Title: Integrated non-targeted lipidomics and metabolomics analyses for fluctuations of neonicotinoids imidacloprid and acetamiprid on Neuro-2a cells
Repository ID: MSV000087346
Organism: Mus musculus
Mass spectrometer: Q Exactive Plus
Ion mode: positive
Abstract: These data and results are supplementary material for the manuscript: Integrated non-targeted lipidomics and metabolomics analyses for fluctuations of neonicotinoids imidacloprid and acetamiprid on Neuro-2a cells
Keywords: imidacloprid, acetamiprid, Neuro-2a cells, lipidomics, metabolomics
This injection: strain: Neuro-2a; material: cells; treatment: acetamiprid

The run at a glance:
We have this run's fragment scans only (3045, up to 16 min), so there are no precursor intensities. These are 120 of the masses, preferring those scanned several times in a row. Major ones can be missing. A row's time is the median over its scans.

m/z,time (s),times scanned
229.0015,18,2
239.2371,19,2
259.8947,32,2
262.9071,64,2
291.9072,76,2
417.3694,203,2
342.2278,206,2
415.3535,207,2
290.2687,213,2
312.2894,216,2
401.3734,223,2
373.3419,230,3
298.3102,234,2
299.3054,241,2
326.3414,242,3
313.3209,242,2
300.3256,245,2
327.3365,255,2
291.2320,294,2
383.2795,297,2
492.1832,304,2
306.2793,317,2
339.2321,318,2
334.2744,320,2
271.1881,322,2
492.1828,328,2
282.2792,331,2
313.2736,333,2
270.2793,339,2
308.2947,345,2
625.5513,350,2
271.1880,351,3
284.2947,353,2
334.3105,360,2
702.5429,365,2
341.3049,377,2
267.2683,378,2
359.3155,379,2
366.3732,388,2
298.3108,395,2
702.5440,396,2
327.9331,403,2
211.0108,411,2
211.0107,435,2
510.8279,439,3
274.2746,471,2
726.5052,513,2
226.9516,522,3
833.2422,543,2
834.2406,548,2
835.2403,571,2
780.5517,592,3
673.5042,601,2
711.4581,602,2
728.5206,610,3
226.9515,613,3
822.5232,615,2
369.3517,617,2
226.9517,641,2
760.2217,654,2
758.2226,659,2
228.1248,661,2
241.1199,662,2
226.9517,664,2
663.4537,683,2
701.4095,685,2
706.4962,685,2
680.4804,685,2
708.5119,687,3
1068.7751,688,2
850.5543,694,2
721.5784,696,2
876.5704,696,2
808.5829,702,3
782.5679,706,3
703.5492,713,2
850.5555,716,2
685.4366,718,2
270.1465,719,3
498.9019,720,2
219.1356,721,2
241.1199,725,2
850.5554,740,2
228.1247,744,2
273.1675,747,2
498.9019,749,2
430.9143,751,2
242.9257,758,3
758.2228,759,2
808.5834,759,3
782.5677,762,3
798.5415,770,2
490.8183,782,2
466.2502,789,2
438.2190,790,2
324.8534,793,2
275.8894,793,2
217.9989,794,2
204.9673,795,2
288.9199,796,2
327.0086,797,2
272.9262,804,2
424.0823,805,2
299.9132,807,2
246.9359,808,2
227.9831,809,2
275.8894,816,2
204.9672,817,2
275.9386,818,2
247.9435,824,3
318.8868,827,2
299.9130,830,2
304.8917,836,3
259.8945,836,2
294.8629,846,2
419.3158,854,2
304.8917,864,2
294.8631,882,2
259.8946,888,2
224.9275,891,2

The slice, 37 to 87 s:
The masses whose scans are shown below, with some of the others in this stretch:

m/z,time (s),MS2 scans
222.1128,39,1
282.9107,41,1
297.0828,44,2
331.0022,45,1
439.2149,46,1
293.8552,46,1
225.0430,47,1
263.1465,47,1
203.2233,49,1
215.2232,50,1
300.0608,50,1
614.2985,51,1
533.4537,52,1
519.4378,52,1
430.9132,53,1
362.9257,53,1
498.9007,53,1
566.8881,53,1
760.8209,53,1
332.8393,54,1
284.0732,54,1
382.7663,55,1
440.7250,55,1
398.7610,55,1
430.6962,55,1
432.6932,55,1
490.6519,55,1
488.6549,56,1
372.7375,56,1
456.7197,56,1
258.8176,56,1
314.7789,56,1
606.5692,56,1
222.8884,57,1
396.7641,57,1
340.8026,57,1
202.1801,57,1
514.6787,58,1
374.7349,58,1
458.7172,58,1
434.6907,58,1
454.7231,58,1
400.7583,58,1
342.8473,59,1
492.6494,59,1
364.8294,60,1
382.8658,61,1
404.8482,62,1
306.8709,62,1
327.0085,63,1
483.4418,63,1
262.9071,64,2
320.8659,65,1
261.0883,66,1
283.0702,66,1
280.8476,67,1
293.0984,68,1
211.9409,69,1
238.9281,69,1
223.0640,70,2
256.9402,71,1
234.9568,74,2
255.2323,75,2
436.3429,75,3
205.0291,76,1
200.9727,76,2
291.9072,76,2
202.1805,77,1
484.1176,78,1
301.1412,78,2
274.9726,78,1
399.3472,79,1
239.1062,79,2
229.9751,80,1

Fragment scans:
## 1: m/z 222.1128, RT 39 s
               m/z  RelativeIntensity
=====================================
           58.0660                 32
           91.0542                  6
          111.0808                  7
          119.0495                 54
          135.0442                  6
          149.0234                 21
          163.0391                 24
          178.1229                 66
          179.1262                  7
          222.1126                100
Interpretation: Composition C12H16NO3+; not identified further.
Fragment ions:
- 222.1126 precursor
- 178.1229 C11H16NO+ (CO2 lost)
- 163.0391 C9H7O3+ (C3H9N lost)
- 149.0234 C8H5O3+ (C4H11N lost)
- 135.0442 C8H7O2+ (C4H9NO lost)
- 119.0495 C8H7O+
- 111.0808 C7H11O+
- 91.0542 C7H7+
- 58.0660 C3H8N+

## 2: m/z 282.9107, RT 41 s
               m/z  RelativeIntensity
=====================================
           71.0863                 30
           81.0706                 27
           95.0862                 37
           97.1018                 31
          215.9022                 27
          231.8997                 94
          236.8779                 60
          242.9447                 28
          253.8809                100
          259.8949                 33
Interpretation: Reads as inorganic or metal-containing ion.

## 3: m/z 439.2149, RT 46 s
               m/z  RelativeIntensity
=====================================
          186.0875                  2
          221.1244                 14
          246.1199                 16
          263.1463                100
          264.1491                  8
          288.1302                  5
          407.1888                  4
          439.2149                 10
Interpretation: Ion C15H31N6O9+, likely [M+H]+ of C15H30N6O9; structure open. Likely class: Organooxygen compounds.
Fragment ions:
- 439.2149 precursor
- 263.1463 C8H19N6O4+
- 246.1199 C8H16N5O4+
- 221.1244 C7H17N4O4+

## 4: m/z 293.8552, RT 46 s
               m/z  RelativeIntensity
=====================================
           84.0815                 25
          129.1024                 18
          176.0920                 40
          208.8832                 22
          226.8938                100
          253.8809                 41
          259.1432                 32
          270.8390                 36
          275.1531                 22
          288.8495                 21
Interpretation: Low-mass fragments fit 84.0815 C5H10N+. Possible markers: 84.0815 (lysine or pipecolate immonium).

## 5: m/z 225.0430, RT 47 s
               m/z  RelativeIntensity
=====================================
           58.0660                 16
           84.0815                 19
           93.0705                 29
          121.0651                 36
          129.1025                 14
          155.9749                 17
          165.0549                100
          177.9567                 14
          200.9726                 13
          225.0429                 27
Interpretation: Low-mass fragments fit 121.0651 C8H9O+, 93.0705 C7H9+.

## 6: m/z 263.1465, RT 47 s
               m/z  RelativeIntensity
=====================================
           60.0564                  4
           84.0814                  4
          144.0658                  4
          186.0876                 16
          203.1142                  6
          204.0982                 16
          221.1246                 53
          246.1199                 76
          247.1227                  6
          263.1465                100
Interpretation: [M+H]+ of C8H18N6O4; best candidate, uncertain: Streptidine, NC(N)=NC1C(O)C(O)C(O)C(N=C(N)N)C1O. Likely class: Organooxygen compounds.
Fragment ions:
- 263.1465 precursor
- 246.1199 C8H16N5O4+ (NH3 lost)
- 221.1246 C7H17N4O4+ (CH2N2 lost)
- 204.0982 C7H14N3O4+ (CH5N3 lost)
- 203.1142 C7H15N4O3+ (CH4N2O lost)
- 186.0876 C7H12N3O3+ (CH7N3O lost)
- 84.0814 C5H10N+
Ranked candidates for C8H18N6O4 [M+H]+:
- Streptidine, NC(N)=NC1C(O)C(O)C(O)C(N=C(N)N)C1O 53%
- NN=CNC1C(O)C(O)C(O)C(N=C(N)N)C1O 5%
- other 42%

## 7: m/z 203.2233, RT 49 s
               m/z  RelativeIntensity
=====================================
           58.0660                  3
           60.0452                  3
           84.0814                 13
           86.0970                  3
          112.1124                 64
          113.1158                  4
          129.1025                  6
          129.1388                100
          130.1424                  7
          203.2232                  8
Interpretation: Putatively Spermine (C10H26N4, [M+H]+): NCCCNCCCCNCCCN. Class: Organic nitrogen compounds / Organonitrogen compounds.
Fragment ions:
- 203.2232 precursor
- 129.1388 C7H17N2+ (*CCCCNCCCN)
- 84.0814 C5H10N+
- 58.0660 C3H8N+

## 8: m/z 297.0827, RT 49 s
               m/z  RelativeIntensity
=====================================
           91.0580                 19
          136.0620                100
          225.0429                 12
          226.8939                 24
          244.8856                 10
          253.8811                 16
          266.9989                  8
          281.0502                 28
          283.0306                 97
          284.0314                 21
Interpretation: Low-mass fragments fit 136.0620 C5H6N5+. Possible markers: 136.0620 (protonated adenine).

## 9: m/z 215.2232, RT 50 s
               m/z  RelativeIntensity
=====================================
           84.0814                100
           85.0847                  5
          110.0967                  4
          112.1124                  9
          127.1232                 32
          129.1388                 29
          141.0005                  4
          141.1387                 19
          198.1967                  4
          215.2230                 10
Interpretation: Ion C11H27N4+, likely [M+H]+ of C11H26N4; structure open. Likely class: Organonitrogen compounds.
Fragment ions:
- 215.2230 precursor
- 198.1967 C11H24N3+ (NH3 lost)
- 141.1387 C8H17N2+ (C3H10N2 lost)
- 129.1388 C7H17N2+ (C4H10N2 lost)
- 127.1232 C7H15N2+ (C4H12N2 lost)
- 112.1124 C7H14N+
- 84.0814 C5H10N+
Ranked candidates for C11H26N4 [M+H]+:
- C=NCCCNCCCCNCCCN 23%
- 1,4,8,12-tetrazacyclopentadecane, C1CNCCCNCCNCCCNC1 6%
- 1,4,7,11-tetrazacyclopentadecane, C1CCNCCNCCNCCCNC1 4%
- other 67%

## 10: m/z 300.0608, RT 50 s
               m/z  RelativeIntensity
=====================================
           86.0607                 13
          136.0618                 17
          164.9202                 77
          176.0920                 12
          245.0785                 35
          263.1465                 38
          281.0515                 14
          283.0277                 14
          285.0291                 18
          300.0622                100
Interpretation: Low-mass fragments fit 86.0607 C4H8NO+.

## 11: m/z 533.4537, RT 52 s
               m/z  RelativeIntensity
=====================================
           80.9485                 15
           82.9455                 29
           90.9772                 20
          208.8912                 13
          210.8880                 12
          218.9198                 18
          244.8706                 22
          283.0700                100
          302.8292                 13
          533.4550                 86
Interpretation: Composition C32H62NaO4+; not identified further. This ion alone may not settle the call. Some main peaks are unassigned, so the spectrum may be mixed.

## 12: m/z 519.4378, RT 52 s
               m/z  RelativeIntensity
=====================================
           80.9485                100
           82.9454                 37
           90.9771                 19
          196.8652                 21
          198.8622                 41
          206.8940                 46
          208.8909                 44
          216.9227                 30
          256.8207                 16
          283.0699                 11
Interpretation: Composition C31H60NaO4+; not identified further. This ion alone may not settle the call. Some main peaks are unassigned, so the spectrum may be mixed.

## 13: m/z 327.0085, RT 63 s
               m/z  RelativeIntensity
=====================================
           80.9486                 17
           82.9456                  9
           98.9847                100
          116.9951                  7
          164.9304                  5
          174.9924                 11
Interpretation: Composition C9H19Cl3O4P+; not identified further.

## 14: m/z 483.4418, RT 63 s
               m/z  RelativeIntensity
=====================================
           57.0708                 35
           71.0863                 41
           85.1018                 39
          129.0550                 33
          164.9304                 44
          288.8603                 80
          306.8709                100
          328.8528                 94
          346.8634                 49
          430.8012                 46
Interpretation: Tentative composition C30H59O4+. A better scan would help confirm this. Some main peaks are unassigned, so the spectrum may be mixed.

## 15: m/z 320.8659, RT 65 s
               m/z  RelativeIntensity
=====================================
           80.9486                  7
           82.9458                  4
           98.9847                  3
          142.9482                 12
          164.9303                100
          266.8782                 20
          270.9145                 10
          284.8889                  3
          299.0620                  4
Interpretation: Reads as inorganic or metal-containing ion.

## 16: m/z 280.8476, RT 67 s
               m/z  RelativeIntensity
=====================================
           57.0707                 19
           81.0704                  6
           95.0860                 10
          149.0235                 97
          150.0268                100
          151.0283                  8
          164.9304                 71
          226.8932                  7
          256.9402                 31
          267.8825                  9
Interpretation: Low-mass fragments fit 57.0707 C4H9+.

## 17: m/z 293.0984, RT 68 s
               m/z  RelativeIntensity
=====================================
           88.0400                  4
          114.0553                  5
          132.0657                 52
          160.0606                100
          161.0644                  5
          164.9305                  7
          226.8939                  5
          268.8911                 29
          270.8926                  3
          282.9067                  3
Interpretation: [M+H]+ of C10H16N2O8; best candidate, uncertain: EDTA, O=C(O)CN(CCN(CC(=O)O)CC(=O)O)CC(=O)O. Likely class: Carboxylic acids and derivatives.
Fragment ions:
- 160.0606 C6H10NO4+
- 132.0657 C5H10NO3+
- 114.0553 C5H8NO2+
Ranked candidates for C10H16N2O8 [M+H]+:
- EDTA, O=C(O)CN(CCN(CC(=O)O)CC(=O)O)CC(=O)O 57%
- CN(CCN(C)C(C(=O)O)C(=O)O)C(C(=O)O)C(=O)O 7%
- O=CC(O)N(CCN(CC(=O)O)CC(=O)O)CC(=O)O 6%
- C=COON(CCN(CC(=O)O)CC(=O)O)OOC=C 5%
- O=COCN(CCN(COC=O)CC(=O)O)CC(=O)O 4%
- other 21%

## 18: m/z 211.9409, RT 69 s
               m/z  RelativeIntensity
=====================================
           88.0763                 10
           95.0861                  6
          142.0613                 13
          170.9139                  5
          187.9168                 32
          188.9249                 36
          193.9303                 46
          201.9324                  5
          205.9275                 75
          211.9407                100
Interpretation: Losses from the precursor: H2O to 193.9303.

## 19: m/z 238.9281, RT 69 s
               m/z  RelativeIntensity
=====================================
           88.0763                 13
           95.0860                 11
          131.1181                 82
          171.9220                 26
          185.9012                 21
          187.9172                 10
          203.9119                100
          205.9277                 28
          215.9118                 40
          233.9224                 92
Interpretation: Unassigned.

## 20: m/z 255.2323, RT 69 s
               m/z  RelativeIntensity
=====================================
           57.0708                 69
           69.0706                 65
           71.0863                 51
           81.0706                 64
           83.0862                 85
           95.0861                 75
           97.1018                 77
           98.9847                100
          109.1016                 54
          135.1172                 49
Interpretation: Composition C16H31O2+; not identified further. Possibly formed in the source.
Fragment ions:
- 135.1172 C10H15+
- 109.1016 C8H13+
- 97.1018 C7H13+
- 95.0861 C7H11+
- 83.0862 C6H11+
- 81.0706 C6H9+
- 71.0863 C5H11+
- 69.0706 C5H9+
- 57.0708 C4H9+

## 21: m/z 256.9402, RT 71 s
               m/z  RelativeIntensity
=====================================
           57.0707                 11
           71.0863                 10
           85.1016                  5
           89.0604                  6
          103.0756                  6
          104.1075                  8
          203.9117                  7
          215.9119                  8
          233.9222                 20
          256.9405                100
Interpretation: Unassigned.

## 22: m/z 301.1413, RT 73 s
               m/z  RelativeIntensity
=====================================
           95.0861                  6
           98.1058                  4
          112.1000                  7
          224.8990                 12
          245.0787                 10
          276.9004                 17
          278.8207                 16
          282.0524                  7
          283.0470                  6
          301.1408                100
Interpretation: Losses from the precursor: C4H8 to 245.0787. Low-mass fragments fit 95.0861 C7H11+.

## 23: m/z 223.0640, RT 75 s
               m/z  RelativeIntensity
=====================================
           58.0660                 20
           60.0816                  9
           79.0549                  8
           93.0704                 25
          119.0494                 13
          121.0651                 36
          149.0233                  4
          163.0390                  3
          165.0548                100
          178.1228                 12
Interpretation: Low-mass fragments fit 121.0651 C8H9O+, 93.0704 C7H9+, 79.0549 C6H7+, 58.0660 C3H8N+.

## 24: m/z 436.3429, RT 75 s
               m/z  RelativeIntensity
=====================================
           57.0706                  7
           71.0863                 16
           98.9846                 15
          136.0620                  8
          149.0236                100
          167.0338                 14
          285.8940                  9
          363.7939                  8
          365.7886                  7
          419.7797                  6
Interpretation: Ion C26H46NO4+, likely [M+NH4]+ of C26H42O4; structure open. Likely class: Benzene and substituted derivatives.
Fragment ions:
- 167.0338 C8H7O4+
- 149.0236 C8H5O3+
- 71.0863 C5H11+
- 57.0706 C4H9+
Ranked candidates for C26H42O4 [M+NH4]+:
- Dinonyl phthalate, CCCCCCCCCOC(=O)c1ccccc1C(=O)OCCCCCCCCC 11%
- Octyl decyl phthalate, CCCCCCCCCCOC(=O)c1ccccc1C(=O)OCCCCCCCC 5%
- 1-O-heptyl 2-O-undecyl benzene-1,2-dicarboxylate, CCCCCCCCCCCOC(=O)c1ccccc1C(=O)OCCCCCCC 4%
- bis(2-ethylheptyl) benzene-1,2-dicarboxylate, CCCCCC(CC)COC(=O)c1ccccc1C(=O)OCC(CC)CCCCC 3%
- other 77%

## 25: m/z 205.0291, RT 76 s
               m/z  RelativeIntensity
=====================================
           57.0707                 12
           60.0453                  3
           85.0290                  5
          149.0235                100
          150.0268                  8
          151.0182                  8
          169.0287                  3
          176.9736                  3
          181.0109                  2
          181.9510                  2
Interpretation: Reads as calcium adduct ion (CaC8H9N2O2+).

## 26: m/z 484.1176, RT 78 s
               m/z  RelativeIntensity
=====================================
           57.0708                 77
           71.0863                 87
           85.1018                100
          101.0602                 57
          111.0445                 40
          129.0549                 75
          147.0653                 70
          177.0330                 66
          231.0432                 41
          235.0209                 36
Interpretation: Low-mass fragments fit 129.0549 C6H9O3+, 111.0445 C6H7O2+, 101.0602 C5H9O2+, 85.1018 C6H13+, 71.0863 C5H11+.

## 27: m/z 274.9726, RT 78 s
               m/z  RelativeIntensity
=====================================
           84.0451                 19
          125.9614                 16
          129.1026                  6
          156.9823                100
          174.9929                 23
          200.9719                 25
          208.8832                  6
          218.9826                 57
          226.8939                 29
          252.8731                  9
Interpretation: Reads as inorganic or metal-containing ion.

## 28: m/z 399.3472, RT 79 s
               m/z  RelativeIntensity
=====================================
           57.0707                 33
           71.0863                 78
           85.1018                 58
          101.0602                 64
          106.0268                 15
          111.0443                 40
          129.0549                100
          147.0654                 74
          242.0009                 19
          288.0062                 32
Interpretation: Ion C24H47O4+, likely [M+H]+ of C24H46O4; structure open. Likely class: Fatty Acyls.
Fragment ions:
- 147.0654 C6H11O4+
- 129.0549 C6H9O3+
- 111.0443 C6H7O2+
- 101.0602 C5H9O2+
- 85.1018 C6H13+
- 71.0863 C5H11+
- 57.0707 C4H9+
Ranked candidates for C24H46O4 [M+H]+:
- bis(7-methyloctyl) hexanedioate, CC(C)CCCCCCOC(=O)CCCCC(=O)OCCCCCCC(C)C 17%
- 6-(16-methylheptadecoxy)-6-oxohexanoic acid, CC(C)CCCCCCCCCCCCCCCOC(=O)CCCCC(=O)O 5%
- dinonyl hexanedioate, CCCCCCCCCOC(=O)CCCCC(=O)OCCCCCCCCC 3%
- 6-octadecoxy-6-oxohexanoic acid, CCCCCCCCCCCCCCCCCCOC(=O)CCCCC(=O)O 3%
- other 72%

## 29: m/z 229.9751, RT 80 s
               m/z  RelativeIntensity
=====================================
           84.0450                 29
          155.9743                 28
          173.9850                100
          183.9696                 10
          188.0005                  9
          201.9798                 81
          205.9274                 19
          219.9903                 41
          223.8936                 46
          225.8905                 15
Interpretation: Reads as inorganic or metal-containing ion.

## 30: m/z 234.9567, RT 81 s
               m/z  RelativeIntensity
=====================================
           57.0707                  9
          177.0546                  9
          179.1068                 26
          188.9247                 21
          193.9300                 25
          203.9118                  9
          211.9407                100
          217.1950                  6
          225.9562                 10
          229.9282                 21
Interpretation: Reads as inorganic or metal-containing ion.

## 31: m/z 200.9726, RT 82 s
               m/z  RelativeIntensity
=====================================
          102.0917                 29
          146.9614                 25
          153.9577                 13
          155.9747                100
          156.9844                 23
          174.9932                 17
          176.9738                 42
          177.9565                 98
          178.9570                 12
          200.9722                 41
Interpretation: Reads as inorganic or metal-containing ion.

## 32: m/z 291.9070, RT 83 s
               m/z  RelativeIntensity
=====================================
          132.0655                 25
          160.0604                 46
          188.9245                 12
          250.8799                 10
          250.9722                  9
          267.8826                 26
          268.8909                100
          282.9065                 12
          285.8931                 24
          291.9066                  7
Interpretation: Reads as inorganic or metal-containing ion.

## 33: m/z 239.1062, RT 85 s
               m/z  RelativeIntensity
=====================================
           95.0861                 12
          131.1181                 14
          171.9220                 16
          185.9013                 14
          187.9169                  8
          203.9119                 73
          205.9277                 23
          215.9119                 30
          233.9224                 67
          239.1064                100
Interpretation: Tentative composition C8H19N2O4S+. Some main peaks are unassigned, so the spectrum may be mixed.

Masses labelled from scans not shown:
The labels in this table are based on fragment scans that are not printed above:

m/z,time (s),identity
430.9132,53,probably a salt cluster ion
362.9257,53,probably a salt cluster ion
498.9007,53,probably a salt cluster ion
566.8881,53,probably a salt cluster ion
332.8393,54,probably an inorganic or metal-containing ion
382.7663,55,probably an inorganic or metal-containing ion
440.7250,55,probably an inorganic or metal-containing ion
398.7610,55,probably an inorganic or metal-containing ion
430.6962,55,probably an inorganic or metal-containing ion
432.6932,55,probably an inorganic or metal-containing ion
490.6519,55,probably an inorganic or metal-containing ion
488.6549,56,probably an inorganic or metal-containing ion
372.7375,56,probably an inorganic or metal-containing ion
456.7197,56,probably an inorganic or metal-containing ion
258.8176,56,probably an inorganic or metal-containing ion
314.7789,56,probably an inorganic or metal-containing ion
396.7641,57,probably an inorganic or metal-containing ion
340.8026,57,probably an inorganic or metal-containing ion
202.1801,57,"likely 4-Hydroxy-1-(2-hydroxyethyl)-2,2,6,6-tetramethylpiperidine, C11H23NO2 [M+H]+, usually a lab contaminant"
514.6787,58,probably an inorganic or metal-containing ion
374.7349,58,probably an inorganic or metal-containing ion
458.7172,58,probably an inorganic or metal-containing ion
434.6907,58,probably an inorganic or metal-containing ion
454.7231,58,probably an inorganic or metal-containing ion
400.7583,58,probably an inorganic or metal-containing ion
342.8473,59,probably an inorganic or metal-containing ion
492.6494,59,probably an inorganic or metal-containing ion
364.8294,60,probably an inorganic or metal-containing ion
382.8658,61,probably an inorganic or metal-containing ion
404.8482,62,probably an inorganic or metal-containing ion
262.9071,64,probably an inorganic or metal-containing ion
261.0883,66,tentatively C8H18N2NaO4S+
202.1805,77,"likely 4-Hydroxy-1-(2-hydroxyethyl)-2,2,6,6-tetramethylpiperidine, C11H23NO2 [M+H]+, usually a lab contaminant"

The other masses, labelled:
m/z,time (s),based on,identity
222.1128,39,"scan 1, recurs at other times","C12H16NO3+ (perhaps background, or a peak's tail)"
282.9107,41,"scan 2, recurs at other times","probably an inorganic or metal-containing ion (perhaps background, or a peak's tail)"
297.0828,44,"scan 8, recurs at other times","unknown (perhaps background, or a peak's tail)"
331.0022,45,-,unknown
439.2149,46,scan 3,probably C15H30N6O9 [M+H]+
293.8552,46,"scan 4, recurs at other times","unknown (perhaps background, or a peak's tail)"
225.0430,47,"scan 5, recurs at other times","unknown (perhaps background, or a peak's tail)"
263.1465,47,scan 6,"tentatively Streptidine, C8H18N6O4 [M+H]+"
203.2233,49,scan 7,"putatively Spermine, C10H26N4 [M+H]+"
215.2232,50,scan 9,probably C11H26N4 [M+H]+
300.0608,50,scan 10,unknown
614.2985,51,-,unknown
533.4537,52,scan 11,probably C32H62NaO4+ (the spectrum may be mixed)
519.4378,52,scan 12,probably C31H60NaO4+ (the spectrum may be mixed)
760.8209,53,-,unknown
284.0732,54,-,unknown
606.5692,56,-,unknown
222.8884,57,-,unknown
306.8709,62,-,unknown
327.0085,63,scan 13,probably C9H19Cl3O4P+
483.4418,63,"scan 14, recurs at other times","tentatively C30H59O4+ (the spectrum may be mixed) (perhaps background, or a peak's tail)"
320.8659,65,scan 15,probably an inorganic or metal-containing ion
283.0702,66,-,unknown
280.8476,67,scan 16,unknown
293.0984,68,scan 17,"tentatively EDTA, C10H16N2O8 [M+H]+, usually a lab contaminant"
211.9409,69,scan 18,unknown
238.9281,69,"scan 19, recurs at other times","unknown (perhaps background, or a peak's tail)"
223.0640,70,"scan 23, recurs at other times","unknown (perhaps background, or a peak's tail)"
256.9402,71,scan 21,unknown
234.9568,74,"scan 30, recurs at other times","probably an inorganic or metal-containing ion (perhaps background, or a peak's tail)"
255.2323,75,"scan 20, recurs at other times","C16H31O2+ (perhaps background, or a peak's tail)"
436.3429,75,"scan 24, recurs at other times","probably C26H42O4 [M+NH4]+ (perhaps background, or a peak's tail)"
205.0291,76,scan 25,probably a calcium adduct ion
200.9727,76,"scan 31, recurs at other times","probably an inorganic or metal-containing ion (perhaps background, or a peak's tail)"
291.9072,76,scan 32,probably an inorganic or metal-containing ion
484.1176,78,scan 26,unknown
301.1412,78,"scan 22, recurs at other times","unknown (perhaps background, or a peak's tail)"
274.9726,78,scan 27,probably an inorganic or metal-containing ion
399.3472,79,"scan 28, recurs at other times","probably C24H46O4 [M+H]+ (perhaps background, or a peak's tail)"
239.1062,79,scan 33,tentatively C8H19N2O4S+ (the spectrum may be mixed)
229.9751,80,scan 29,probably an inorganic or metal-containing ion